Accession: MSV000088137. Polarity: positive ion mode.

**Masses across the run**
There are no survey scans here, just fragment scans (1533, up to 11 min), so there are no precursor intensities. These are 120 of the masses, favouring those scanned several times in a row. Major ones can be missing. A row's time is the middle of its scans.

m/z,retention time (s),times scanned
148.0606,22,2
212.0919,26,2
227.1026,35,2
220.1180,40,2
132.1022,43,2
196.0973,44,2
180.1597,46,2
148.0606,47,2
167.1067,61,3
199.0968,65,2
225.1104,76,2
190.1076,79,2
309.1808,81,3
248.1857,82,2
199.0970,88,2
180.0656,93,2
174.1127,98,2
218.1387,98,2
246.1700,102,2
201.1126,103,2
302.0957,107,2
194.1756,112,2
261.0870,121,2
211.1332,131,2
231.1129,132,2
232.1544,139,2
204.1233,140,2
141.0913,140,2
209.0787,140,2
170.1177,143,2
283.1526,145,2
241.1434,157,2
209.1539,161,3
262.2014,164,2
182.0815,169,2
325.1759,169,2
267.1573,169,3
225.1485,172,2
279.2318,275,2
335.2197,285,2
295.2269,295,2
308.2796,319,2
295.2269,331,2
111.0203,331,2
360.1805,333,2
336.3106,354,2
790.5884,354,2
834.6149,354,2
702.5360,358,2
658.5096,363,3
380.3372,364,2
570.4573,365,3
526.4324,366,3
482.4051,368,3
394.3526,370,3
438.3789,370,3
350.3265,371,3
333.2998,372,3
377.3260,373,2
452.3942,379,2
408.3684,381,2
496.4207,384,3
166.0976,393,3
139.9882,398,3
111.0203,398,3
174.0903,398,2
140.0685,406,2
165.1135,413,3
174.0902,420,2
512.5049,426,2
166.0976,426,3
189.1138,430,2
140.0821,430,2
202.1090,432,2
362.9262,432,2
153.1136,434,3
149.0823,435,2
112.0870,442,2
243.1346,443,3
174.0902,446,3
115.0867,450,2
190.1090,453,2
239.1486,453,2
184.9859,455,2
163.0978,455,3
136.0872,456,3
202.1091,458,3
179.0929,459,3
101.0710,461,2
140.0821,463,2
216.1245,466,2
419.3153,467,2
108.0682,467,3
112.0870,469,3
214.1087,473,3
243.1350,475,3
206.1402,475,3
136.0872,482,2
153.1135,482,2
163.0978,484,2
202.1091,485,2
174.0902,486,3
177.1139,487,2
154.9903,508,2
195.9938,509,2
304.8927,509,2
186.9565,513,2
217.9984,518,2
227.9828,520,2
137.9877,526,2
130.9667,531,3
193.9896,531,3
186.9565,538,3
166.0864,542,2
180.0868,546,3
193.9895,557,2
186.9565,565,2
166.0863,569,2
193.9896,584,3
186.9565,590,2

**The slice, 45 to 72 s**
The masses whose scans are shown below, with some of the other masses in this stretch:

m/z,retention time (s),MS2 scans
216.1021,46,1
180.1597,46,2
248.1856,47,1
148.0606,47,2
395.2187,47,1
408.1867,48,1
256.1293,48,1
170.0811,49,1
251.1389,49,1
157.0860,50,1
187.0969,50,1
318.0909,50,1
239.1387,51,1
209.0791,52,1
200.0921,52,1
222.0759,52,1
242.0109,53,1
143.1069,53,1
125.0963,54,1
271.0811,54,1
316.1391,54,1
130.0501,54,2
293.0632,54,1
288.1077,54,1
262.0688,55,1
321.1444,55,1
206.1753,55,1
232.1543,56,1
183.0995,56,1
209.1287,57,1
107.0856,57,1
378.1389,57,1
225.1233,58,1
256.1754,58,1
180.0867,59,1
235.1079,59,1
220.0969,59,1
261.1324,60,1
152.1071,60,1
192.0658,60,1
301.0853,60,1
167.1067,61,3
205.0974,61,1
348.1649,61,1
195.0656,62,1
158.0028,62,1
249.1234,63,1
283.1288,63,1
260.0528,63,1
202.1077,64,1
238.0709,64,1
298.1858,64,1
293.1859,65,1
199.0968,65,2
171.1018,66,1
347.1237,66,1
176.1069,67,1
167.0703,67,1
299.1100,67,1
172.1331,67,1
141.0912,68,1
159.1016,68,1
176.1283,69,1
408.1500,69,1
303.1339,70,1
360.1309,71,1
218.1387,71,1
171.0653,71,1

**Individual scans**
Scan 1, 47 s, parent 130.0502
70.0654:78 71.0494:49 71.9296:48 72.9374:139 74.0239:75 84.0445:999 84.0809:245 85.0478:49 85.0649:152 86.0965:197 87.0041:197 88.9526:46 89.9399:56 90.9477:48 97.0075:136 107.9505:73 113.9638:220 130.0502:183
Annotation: C5H8NO3+; most likely C5H7NO3 as [M+H]+. No structure assigned.

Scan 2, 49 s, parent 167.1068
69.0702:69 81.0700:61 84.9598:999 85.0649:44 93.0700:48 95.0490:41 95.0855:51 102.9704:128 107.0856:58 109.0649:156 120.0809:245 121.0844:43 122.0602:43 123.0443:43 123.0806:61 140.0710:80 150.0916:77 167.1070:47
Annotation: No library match. Formula: undetermined. Fragments with one fitting formula: 123.0806 C8H11O+, 120.0809 C8H10N+, 109.0649 C7H9O+, 107.0856 C8H11+, 95.0855 C7H11+, 81.0700 C6H9+, 69.0702 C5H9+.

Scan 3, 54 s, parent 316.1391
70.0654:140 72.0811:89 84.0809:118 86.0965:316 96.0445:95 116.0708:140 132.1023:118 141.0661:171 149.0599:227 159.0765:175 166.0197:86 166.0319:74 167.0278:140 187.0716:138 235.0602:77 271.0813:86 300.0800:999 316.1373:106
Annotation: Ion formula probably C14H22NO7+. A better scan would help confirm this.

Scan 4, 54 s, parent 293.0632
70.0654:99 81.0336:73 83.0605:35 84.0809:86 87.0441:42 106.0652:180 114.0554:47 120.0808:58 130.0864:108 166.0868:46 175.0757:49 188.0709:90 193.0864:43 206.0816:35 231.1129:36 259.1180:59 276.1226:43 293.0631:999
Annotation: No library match. Formula: undetermined. Fragments with one fitting formula: 130.0864 C6H12NO2+, 114.0554 C5H8NO2+, 106.0652 C7H8N+, 87.0441 C4H7O2+, 84.0809 C5H10N+, 83.0605 C4H7N2+, 81.0336 C5H5O+, 70.0654 C4H8N+.

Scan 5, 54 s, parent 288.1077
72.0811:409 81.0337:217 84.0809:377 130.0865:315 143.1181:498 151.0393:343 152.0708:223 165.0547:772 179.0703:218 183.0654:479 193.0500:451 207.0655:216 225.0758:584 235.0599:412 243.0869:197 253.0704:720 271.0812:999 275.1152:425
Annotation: Ion formula C12H18NO7+; adduct and structure open.
Fragment ions: m/z 271.0812 C12H15O7+ loss of NH3 | m/z 253.0704 C12H13O6+ loss of H2O + NH3 | m/z 243.0869 C11H15O6+ loss of CH3NO | m/z 235.0599 C12H11O5+ loss of 2 H2O + NH3 | m/z 225.0758 C11H13O5+ loss of CH5NO2 | m/z 207.0655 C11H11O4+ | m/z 193.0500 C10H9O4+ | m/z 183.0654 C9H11O4+ | m/z 179.0703 C10H11O3+ | m/z 165.0547 C9H9O3+ | m/z 152.0708 C8H10NO2+ | m/z 151.0393 C8H7O3+ | m/z 81.0337 C5H5O+

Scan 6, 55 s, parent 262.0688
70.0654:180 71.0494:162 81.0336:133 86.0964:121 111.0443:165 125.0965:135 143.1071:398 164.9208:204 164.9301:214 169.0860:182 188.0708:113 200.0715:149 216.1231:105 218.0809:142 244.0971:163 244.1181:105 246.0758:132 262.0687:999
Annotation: Ion formula C11H13NNaO5+; adduct and structure open. Another ion of the same compound would help confirm this.

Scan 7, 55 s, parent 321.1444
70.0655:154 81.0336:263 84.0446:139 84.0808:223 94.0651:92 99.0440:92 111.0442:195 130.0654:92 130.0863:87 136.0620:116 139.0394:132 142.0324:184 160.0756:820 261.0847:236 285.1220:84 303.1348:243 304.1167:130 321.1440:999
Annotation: C16H21N2O5+; most likely C16H20N2O5 as [M+H]+. No structure assigned.
Fragment ions: m/z 321.1440 precursor | m/z 303.1348 C16H19N2O4+ loss of H2O | m/z 160.0756 C10H10NO+ | m/z 139.0394 C7H7O3+ | m/z 130.0863 C6H12NO2+ | m/z 130.0654 C9H8N+ | m/z 111.0442 C6H7O2+ | m/z 99.0440 C5H7O2+ | m/z 94.0651 C6H8N+ | m/z 84.0808 C5H10N+ | m/z 84.0446 C4H6NO+ | m/z 81.0336 C5H5O+ | m/z 70.0655 C4H8N+
Structure candidates for C16H20N2O5 [M+H]+, most likely first: O=C(O)CCCC(NCCc1c[nH]c2ccc(O)cc12)C(=O)O (in silico): 0.13 | O=C(O)CCC(O)CC(=O)NCCc1c[nH]c2ccc(O)cc12 (in silico): 0.03 | CC(O)(CC(=O)O)CC(=O)NCCc1c[nH]c2ccc(O)cc12 (in silico): 0.03 | something else: 0.81

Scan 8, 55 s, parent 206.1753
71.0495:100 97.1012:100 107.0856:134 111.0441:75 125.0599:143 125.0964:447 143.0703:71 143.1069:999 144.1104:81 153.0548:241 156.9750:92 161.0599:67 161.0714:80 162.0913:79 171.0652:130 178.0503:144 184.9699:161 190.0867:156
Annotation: C10H24NO3+; most likely C10H20O3 as [M+NH4]+. No structure assigned.
Fragment ions: m/z 143.1069 C8H15O2+ | m/z 125.0964 C8H13O+ | m/z 107.0856 C8H11+ | m/z 97.1012 C7H13+ | m/z 71.0495 C4H7O+

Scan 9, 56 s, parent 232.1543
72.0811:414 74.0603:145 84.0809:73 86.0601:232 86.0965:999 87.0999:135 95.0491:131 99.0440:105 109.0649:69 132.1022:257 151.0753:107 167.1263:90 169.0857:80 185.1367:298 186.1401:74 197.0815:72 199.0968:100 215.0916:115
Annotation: Ion formula C11H22NO4+; adduct and structure open.
Fragment ions: m/z 169.0857 C9H13O3+ | m/z 151.0753 C9H11O2+ | m/z 132.1022 C6H14NO2+ | m/z 109.0649 C7H9O+ | m/z 99.0440 C5H7O2+ | m/z 95.0491 C6H7O+ | m/z 86.0965 C5H12N+ | m/z 86.0601 C4H8NO+ | m/z 84.0809 C5H10N+ | m/z 74.0603 C3H8NO+ | m/z 72.0811 C4H10N+

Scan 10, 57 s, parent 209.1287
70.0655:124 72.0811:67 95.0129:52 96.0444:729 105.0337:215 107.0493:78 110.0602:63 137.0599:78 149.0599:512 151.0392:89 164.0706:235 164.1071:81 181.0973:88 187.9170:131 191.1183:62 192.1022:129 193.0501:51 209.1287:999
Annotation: Ion formula C11H17N2O2+; adduct and structure open.
Fragment ions: m/z 209.1287 precursor | m/z 192.1022 C11H14NO2+ loss of NH3 | m/z 191.1183 C11H15N2O+ loss of H2O | m/z 181.0973 C9H13N2O2+ loss of C2H4 | m/z 164.1071 C10H14NO+ loss of CH3NO | m/z 164.0706 C9H10NO2+ loss of C2H7N | m/z 149.0599 C9H9O2+ loss of C2H8N2 | m/z 137.0599 C8H9O2+ loss of C3H8N2 | m/z 110.0602 C6H8NO+ loss of C5H9NO | m/z 107.0493 C7H7O+ | m/z 105.0337 C7H5O+ | m/z 96.0444 C5H6NO+ | m/z 95.0129 C5H3O2+ | m/z 72.0811 C4H10N+ | m/z 70.0655 C4H8N+

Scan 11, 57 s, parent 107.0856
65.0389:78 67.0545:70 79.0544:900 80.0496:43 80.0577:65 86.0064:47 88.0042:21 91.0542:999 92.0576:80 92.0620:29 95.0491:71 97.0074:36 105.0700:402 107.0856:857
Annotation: Ion formula C8H11+; adduct and structure open.
Fragment ions: m/z 107.0856 precursor | m/z 91.0542 C7H7+ loss of CH4 | m/z 79.0544 C6H7+ loss of C2H4 | m/z 67.0545 C5H7+ loss of C3H4 | m/z 65.0389 C5H5+ loss of C3H6
Structure candidates for C8H12O [M+H-H2O]+, most likely first: 2,5-dimethylcyclohexa-2,4-dien-1-ol, CC1=CC=C(C)C(O)C1: 0.07 | 1,5-dimethylcyclohexa-2,4-dien-1-ol, CC1=CC=CC(C)(O)C1: 0.06 | 1,4-dimethylcyclohexa-2,4-dien-1-ol, CC1=CCC(C)(O)C=C1: 0.05 | something else: 0.82

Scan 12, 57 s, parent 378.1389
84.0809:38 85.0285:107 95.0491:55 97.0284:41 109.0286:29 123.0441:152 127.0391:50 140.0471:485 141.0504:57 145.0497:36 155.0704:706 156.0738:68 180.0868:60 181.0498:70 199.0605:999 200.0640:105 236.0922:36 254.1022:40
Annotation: [M+NH4]+ of C15H20O10: Glucosyringic acid, COc1cc(C(=O)O)cc(OC)c1OC1OC(CO)C(O)C(O)C1O, or an isomer much like it. Class: Tannins.
Fragment ions: m/z 254.1022 C12H16NO5+ | m/z 199.0605 C9H11O5+ | m/z 181.0498 C9H9O4+ | m/z 180.0868 C6H14NO5+ | m/z 155.0704 C8H11O3+ | m/z 140.0471 C7H8O3+• | m/z 127.0391 C6H7O3+ | m/z 123.0441 C7H7O2+ | m/z 97.0284 C5H5O2+ | m/z 95.0491 C6H7O+ | m/z 85.0285 C4H5O2+
Structure candidates for C15H20O10 [M+NH4]+, most likely first: Glucosyringic acid, COc1cc(C(=O)O)cc(OC)c1OC1OC(CO)C(O)C(O)C1O: 0.40 | Benzoic acid + 1O, 2MeO, O-Hex, COc1cc(C(=O)OC2OC(CO)C(O)C(O)C2O)cc(OC)c1O: 0.12 | something else: 0.48

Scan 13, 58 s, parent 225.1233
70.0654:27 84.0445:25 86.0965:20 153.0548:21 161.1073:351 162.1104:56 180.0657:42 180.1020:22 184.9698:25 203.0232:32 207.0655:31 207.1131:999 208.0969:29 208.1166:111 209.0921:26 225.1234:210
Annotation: C11H17N2O3+; most likely C11H16N2O3 as [M+H]+. No structure assigned.
Fragment ions: m/z 225.1234 precursor | m/z 207.1131 C11H15N2O2+ loss of H2O | m/z 180.0657 C9H10NO3+ loss of C2H7N | m/z 161.1073 C10H13N2+ loss of CH2O2 + H2O

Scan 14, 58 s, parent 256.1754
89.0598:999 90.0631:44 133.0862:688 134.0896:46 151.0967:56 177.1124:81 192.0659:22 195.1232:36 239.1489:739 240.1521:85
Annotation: C10H22O6, seen as [M+NH4]+; assigned to pentaethylene glycol, OCCOCCOCCOCCOCCO.
Fragment ions: m/z 239.1489 C10H23O6+ loss of NH3 | m/z 177.1124 C8H17O4+ (piece *CCOCCOCCOCCO) | m/z 151.0967 C6H15O4+ (piece *OCCOCCOCCO) | m/z 133.0862 C6H13O3+ (piece *CCOCCOCCO) | m/z 89.0598 C4H9O2+ (piece *CCOCCO)
Structure candidates for C10H22O6 [M+NH4]+, most likely first: pentaethylene glycol, OCCOCCOCCOCCOCCO: 0.91 | something else: 0.09

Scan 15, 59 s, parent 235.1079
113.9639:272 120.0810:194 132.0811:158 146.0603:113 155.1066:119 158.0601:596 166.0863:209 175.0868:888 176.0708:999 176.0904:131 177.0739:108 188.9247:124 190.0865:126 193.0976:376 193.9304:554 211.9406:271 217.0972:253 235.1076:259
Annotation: C12H15N2O3+; most likely C12H14N2O3 as [M+H]+. No structure assigned.
Fragment ions: m/z 235.1076 precursor | m/z 217.0972 C12H13N2O2+ loss of H2O | m/z 193.0976 C10H13N2O2+ loss of C2H2O | m/z 190.0865 C11H12NO2+ loss of CH3NO | m/z 176.0708 C10H10NO2+ loss of C2H5NO | m/z 175.0868 C10H11N2O+ loss of C2H4O2 | m/z 166.0863 C9H12NO2+ loss of C3H3NO | m/z 158.0601 C10H8NO+ loss of C2H7NO2 | m/z 146.0603 C9H8NO+ loss of C3H7NO2 | m/z 132.0811 C9H10N+ | m/z 120.0810 C8H10N+

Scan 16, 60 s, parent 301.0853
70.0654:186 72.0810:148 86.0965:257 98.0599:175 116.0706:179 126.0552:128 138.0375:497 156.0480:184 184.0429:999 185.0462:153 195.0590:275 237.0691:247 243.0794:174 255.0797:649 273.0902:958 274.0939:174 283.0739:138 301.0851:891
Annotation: Ion formula C12H17N2O5S+; adduct and structure open.
Fragment ions: m/z 301.0851 precursor | m/z 273.0902 C11H17N2O4S+ loss of CO | m/z 255.0797 C11H15N2O3S+ loss of CH2O2 | m/z 243.0794 C10H15N2O3S+ loss of C2H2O2 | m/z 237.0691 C11H13N2O2S+ loss of CH2O2 + H2O | m/z 195.0590 C9H11N2OS+ | m/z 184.0429 C8H10NO2S+ | m/z 156.0480 C7H10NOS+ | m/z 138.0375 C7H8NS+ | m/z 126.0552 C6H8NO2+ | m/z 116.0706 C5H10NO2+ | m/z 98.0599 C5H8NO+ | m/z 86.0965 C5H12N+ | m/z 72.0810 C4H10N+ | m/z 70.0654 C4H8N+

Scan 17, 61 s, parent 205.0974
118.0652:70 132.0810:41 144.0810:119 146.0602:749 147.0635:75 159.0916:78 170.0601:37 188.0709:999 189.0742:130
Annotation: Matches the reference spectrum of Tryptophan. Formula C11H12N2O2, ion [M+H]+, structure NC(Cc1c[nH]c2ccccc12)C(=O)O. The spectrum does not separate it from O=C(O)CNCc1c[nH]c2ccccc12.
Fragment ions: m/z 188.0709 C11H10NO2+ loss of NH3 | m/z 170.0601 C11H8NO+ loss of H2O + NH3 | m/z 159.0916 C10H11N2+ loss of CH2O2 | m/z 146.0602 C9H8NO+ loss of C2H5NO | m/z 144.0810 C10H10N+ loss of CH3NO2 | m/z 132.0810 C9H10N+ loss of C2H3NO2 | m/z 118.0652 C8H8N+ loss of C3H5NO2

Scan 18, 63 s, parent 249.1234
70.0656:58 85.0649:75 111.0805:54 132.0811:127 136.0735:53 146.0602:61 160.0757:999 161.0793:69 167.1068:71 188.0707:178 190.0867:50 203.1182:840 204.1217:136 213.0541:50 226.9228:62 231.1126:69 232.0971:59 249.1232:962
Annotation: Tentatively CC(NCCc1c[nH]c2ccc(O)cc12)C(=O)O (C13H16N2O3, [M+H]+).
Fragment ions: m/z 249.1232 precursor | m/z 232.0971 C13H14NO3+ loss of NH3 | m/z 231.1126 C13H15N2O2+ loss of H2O | m/z 203.1182 C12H15N2O+ loss of CH2O2 | m/z 190.0867 C11H12NO2+ loss of C2H5NO | m/z 188.0707 C11H10NO2+ loss of C2H7NO | m/z 167.1068 C10H15O2+ loss of C3H2N2O | m/z 160.0757 C10H10NO+ loss of C3H7NO2 | m/z 146.0602 C9H8NO+ | m/z 132.0811 C9H10N+ | m/z 111.0805 C7H11O+ | m/z 85.0649 C5H9O+ | m/z 70.0656 C4H8N+
Structure candidates for C13H16N2O3 [M+H]+, most likely first: CC(NCCc1c[nH]c2ccc(O)cc12)C(=O)O: 0.57 | CC(O)C(=O)NCCc1c[nH]c2ccc(O)cc12 (in silico): 0.05 | something else: 0.38

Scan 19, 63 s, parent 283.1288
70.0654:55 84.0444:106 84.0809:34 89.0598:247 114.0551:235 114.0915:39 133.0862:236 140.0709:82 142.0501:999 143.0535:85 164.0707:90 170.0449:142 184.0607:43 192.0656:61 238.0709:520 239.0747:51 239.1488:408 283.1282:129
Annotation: Ion formula C13H19N2O5+; adduct and structure open.
Fragment ions: m/z 283.1282 precursor | m/z 238.0709 C11H12NO5+ loss of C2H7N | m/z 192.0656 C10H10NO3+ loss of C3H9NO2 | m/z 184.0607 C8H10NO4+ loss of C5H9NO | m/z 170.0449 C7H8NO4+ | m/z 164.0707 C9H10NO2+ | m/z 142.0501 C6H8NO3+ | m/z 140.0709 C7H10NO2+ | m/z 133.0862 C6H13O3+ | m/z 114.0551 C5H8NO2+ | m/z 89.0598 C4H9O2+ | m/z 84.0444 C4H6NO+ | m/z 70.0654 C4H8N+

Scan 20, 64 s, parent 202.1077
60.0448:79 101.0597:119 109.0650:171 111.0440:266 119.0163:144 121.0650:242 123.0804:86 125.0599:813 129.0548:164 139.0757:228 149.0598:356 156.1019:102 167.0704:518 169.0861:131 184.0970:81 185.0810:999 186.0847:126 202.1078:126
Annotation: Ion formula C9H16NO4+; adduct and structure open.
Fragment ions: m/z 202.1078 precursor | m/z 185.0810 C9H13O4+ loss of NH3 | m/z 184.0970 C9H14NO3+ loss of H2O | m/z 167.0704 C9H11O3+ loss of H2O + NH3 | m/z 156.1019 C8H14NO2+ loss of CH2O2 | m/z 149.0598 C9H9O2+ loss of 2 H2O + NH3 | m/z 139.0757 C8H11O2+ loss of CH5NO2 | m/z 129.0548 C6H9O3+ loss of C3H7NO | m/z 125.0599 C7H9O2+ loss of C2H7NO2 | m/z 123.0804 C8H11O+ loss of CH5NO3 | m/z 121.0650 C8H9O+ | m/z 111.0440 C6H7O2+ loss of C3H9NO2 | m/z 109.0650 C7H9O+ loss of C2H7NO3 | m/z 101.0597 C5H9O2+

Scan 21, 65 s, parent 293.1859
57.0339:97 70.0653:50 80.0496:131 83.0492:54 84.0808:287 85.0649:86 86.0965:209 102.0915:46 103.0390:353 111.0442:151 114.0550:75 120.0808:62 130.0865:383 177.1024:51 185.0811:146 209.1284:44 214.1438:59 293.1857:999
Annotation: Ion formula probably C16H25N2O3+.
Fragment ions: m/z 293.1857 precursor | m/z 214.1438 C11H20NO3+ loss of C5H5N | m/z 209.1284 C11H17N2O2+ loss of C5H8O | m/z 177.1024 C10H13N2O+ | m/z 130.0865 C6H12NO2+ | m/z 120.0808 C8H10N+ | m/z 114.0550 C5H8NO2+ | m/z 111.0442 C6H7O2+ | m/z 103.0390 C4H7O3+ | m/z 102.0915 C5H12NO+ | m/z 86.0965 C5H12N+ | m/z 85.0649 C5H9O+ | m/z 84.0808 C5H10N+ | m/z 83.0492 C5H7O+ | m/z 80.0496 C5H6N+ | m/z 70.0653 C4H8N+ | m/z 57.0339 C3H5O+

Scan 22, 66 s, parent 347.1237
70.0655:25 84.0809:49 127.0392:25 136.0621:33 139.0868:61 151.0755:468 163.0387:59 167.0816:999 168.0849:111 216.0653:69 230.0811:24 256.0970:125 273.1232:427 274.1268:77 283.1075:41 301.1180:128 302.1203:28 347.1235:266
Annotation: C17H19N2O6+; most likely C17H18N2O6 as [M+H]+. No structure assigned.
Fragment ions: m/z 347.1235 precursor | m/z 301.1180 C16H17N2O4+ loss of CH2O2 | m/z 283.1075 C16H15N2O3+ loss of CH2O2 + H2O | m/z 273.1232 C15H17N2O3+ loss of C2H2O3 | m/z 256.0970 C15H14NO3+ loss of C2H5NO3 | m/z 216.0653 C12H10NO3+ | m/z 167.0816 C8H11N2O2+ | m/z 163.0387 C9H7O3+ | m/z 151.0755 C9H11O2+ | m/z 139.0868 C7H11N2O+ | m/z 84.0809 C5H10N+

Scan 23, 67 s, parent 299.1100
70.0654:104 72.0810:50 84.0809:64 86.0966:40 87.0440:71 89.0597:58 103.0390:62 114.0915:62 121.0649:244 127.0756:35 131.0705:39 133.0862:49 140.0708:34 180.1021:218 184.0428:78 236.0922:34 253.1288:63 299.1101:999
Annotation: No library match. Formula: undetermined. Fragments with one fitting formula: 140.0708 C7H10NO2+, 133.0862 C6H13O3+, 131.0705 C6H11O3+, 127.0756 C7H11O2+, 121.0649 C8H9O+, 114.0915 C6H12NO+, 103.0390 C4H7O3+, 89.0597 C4H9O2+, 87.0440 C4H7O2+, 86.0966 C5H12N+, 84.0809 C5H10N+, 72.0810 C4H10N+, 70.0654 C4H8N+.

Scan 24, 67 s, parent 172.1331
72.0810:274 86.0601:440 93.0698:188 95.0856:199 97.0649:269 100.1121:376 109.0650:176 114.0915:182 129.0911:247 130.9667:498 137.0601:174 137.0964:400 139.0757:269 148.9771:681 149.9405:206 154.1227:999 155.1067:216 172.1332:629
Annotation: Ion formula C9H18NO2+; adduct and structure open. May be an in-source fragment.
Fragment ions: m/z 172.1332 precursor | m/z 155.1067 C9H15O2+ loss of NH3 | m/z 154.1227 C9H16NO+ loss of H2O | m/z 137.0964 C9H13O+ loss of H2O + NH3 | m/z 129.0911 C7H13O2+ loss of C2H5N | m/z 114.0915 C6H12NO+ loss of C3H6O | m/z 109.0650 C7H9O+ | m/z 100.1121 C6H14N+ loss of C3H4O2 | m/z 97.0649 C6H9O+ loss of C3H9NO | m/z 95.0856 C7H11+ loss of C2H7NO2 | m/z 93.0698 C7H9+ | m/z 86.0601 C4H8NO+ loss of C5H10O | m/z 72.0810 C4H10N+

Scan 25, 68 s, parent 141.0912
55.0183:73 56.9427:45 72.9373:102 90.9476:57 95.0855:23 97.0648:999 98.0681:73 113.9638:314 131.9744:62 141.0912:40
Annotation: Ion formula C8H13O2+; adduct and structure open.
Fragment ions: m/z 141.0912 precursor | m/z 97.0648 C6H9O+ loss of C2H4O | m/z 55.0183 C3H3O+ loss of C5H10O
Structure candidates for C8H12O2 [M+H]+, most likely first: ethenyl hex-2-enoate, C=COC(=O)C=CCCC: 0.23 | 6-ethenoxyhex-1-en-3-one, C=COCCCC(=O)C=C: 0.07 | CCCC=CC(=O)CC=O (in silico): 0.05 | 5-oxooct-6-enal, CC=CC(=O)CCCC=O: 0.04 | ethenyl 4-methylpent-2-enoate, C=COC(=O)C=CC(C)C: 0.04 | something else: 0.57

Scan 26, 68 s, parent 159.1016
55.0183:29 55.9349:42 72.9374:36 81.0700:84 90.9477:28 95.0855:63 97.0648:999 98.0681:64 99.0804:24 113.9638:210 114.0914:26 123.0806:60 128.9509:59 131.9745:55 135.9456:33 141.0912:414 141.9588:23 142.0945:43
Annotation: C8H15O3+; most likely C8H14O3 as [M+H]+. No structure assigned.
Fragment ions: m/z 141.0912 C8H13O2+ loss of H2O | m/z 123.0806 C8H11O+ loss of 2 H2O | m/z 97.0648 C6H9O+ loss of C2H6O2 | m/z 95.0855 C7H11+ loss of CH2O2 + H2O | m/z 81.0700 C6H9+ loss of C2H6O3

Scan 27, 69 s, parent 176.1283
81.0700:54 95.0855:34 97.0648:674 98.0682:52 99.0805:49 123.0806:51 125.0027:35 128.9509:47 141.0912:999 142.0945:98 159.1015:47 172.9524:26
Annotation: Elutes with scan 26, and together they fit one molecule, C8H14O3, as [M+H]+ there and [M+NH4]+ here. The ion is then C8H18NO3+.
Fragment ions: m/z 159.1015 C8H15O3+ loss of NH3 | m/z 141.0912 C8H13O2+ loss of H2O + NH3 | m/z 123.0806 C8H11O+ loss of 2 H2O + NH3 | m/z 99.0805 C6H11O+ loss of C2H7NO2 | m/z 97.0648 C6H9O+ | m/z 81.0700 C6H9+
Structure candidates for C8H14O3 [M+NH4]+, most likely first: 5-ethyl-5-[(1R)-1-hydroxyethyl]oxolan-2-one, CCC1(C(C)O)CCC(=O)O1: 0.05 | 4-ethyl-5-oxohexanoic acid, CCC(CCC(=O)O)C(C)=O: 0.05 | 6-(1-hydroxyethyl)-5-methyloxan-2-one, CC(O)C1OC(=O)CCC1C: 0.04 | something else: 0.86

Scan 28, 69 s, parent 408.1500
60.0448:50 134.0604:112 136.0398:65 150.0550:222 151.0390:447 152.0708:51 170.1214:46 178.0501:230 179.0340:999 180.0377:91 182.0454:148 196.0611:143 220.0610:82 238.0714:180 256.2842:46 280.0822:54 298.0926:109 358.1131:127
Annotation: Ion formula C16H26NO11+; adduct and structure open.
Fragment ions: m/z 358.1131 C15H20NO9+ | m/z 298.0926 C13H16NO7+ | m/z 280.0822 C13H14NO6+ | m/z 220.0610 C11H10NO4+ | m/z 196.0611 C9H10NO4+ | m/z 182.0454 C8H8NO4+ | m/z 179.0340 C9H7O4+ | m/z 178.0501 C9H8NO3+ | m/z 152.0708 C8H10NO2+ | m/z 151.0390 C8H7O3+ | m/z 150.0550 C8H8NO2+ | m/z 136.0398 C7H6NO2+ | m/z 134.0604 C8H8NO+ | m/z 60.0448 C2H6NO+

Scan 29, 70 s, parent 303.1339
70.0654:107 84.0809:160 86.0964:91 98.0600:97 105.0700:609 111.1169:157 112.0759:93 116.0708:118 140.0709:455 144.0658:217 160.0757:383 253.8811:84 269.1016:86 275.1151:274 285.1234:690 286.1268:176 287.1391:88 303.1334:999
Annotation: C16H19N2O4+; most likely C16H18N2O4 as [M+H]+. No structure assigned.
Fragment ions: m/z 303.1334 precursor | m/z 285.1234 C16H17N2O3+ loss of H2O | m/z 275.1151 C15H17NO4+• | m/z 160.0757 C10H10NO+ | m/z 144.0658 C6H10NO3+ | m/z 140.0709 C7H10NO2+ | m/z 116.0708 C5H10NO2+ | m/z 112.0759 C6H10NO+ | m/z 111.1169 C8H15+ | m/z 105.0700 C8H9+ | m/z 98.0600 C5H8NO+ | m/z 86.0964 C5H12N+ | m/z 84.0809 C5H10N+ | m/z 70.0654 C4H8N+

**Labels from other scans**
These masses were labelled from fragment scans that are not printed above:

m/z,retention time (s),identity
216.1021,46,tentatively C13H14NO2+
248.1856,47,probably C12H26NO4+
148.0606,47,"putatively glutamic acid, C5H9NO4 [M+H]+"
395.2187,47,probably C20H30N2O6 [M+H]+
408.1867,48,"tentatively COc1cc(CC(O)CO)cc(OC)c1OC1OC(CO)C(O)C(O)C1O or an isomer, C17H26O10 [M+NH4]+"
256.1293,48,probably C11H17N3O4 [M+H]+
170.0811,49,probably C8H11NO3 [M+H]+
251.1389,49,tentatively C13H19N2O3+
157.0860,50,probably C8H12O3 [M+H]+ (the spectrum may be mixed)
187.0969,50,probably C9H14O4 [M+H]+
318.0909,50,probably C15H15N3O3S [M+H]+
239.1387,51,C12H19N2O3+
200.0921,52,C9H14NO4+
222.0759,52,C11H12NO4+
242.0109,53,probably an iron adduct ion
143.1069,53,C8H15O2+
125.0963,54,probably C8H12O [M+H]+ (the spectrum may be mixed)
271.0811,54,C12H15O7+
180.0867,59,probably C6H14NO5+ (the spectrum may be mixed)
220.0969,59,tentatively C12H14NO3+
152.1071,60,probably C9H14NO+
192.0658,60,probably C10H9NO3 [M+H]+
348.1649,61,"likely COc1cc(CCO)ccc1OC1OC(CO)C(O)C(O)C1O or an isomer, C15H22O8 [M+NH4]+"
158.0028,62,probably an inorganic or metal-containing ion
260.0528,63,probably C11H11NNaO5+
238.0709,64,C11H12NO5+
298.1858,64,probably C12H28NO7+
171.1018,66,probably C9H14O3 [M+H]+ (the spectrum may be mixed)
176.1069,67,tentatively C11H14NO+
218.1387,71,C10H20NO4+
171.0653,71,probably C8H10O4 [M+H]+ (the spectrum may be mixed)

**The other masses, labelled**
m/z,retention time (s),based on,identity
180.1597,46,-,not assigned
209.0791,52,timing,probably [M+Na]+ of the molecule that gives 187.0969 (C9H14O4)
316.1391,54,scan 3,tentatively C14H22NO7+
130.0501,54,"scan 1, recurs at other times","probably C5H7NO3 [M+H]+ (perhaps background, or a peak's tail)"
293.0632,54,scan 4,not assigned
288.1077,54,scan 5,C12H18NO7+
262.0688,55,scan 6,probably C11H13NNaO5+
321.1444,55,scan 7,probably C16H20N2O5 [M+H]+
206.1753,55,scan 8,probably C10H20O3 [M+NH4]+
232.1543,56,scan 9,C11H22NO4+
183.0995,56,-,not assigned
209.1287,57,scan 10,C11H17N2O2+
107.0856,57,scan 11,C8H11+
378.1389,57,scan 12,"Glucosyringic acid or an isomer, C15H20O10 [M+NH4]+"
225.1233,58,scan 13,probably C11H16N2O3 [M+H]+
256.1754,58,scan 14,"pentaethylene glycol, C10H22O6 [M+NH4]+, usually a lab contaminant"
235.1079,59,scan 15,probably C12H14N2O3 [M+H]+
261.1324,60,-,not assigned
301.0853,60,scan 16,C12H17N2O5S+
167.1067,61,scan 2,not assigned
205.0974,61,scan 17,"putatively Tryptophan or an isomer, C11H12N2O2 [M+H]+"
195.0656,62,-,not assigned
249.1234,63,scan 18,"tentatively CC(NCCc1c[nH]c2ccc(O)cc12)C(=O)O, C13H16N2O3 [M+H]+"
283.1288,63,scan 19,C13H19N2O5+
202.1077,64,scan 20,C9H16NO4+
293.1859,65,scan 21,tentatively C16H25N2O3+
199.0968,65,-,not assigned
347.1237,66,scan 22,probably C17H18N2O6 [M+H]+
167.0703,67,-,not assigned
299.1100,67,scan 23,not assigned
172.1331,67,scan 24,C9H18NO2+
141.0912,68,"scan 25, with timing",probably [M+H-H2O]+ of the molecule that gives 159.1016 (C8H14O3)
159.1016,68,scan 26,probably C8H14O3 [M+H]+
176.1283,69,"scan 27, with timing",probably [M+NH4]+ of the molecule that gives 159.1016 (C8H14O3)
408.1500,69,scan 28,C16H26NO11+
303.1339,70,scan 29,probably C16H18N2O4 [M+H]+
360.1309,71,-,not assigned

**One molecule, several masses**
- At 50 s, 2 masses probably come from one molecule, C9H14O4: 187.0969 [M+H]+ and 209.0791 [M+Na]+.
- At 68 s, 3 masses probably come from one molecule, C8H14O3: 159.1016 [M+H]+, 176.1283 [M+NH4]+ and 141.0912 [M+H-H2O]+.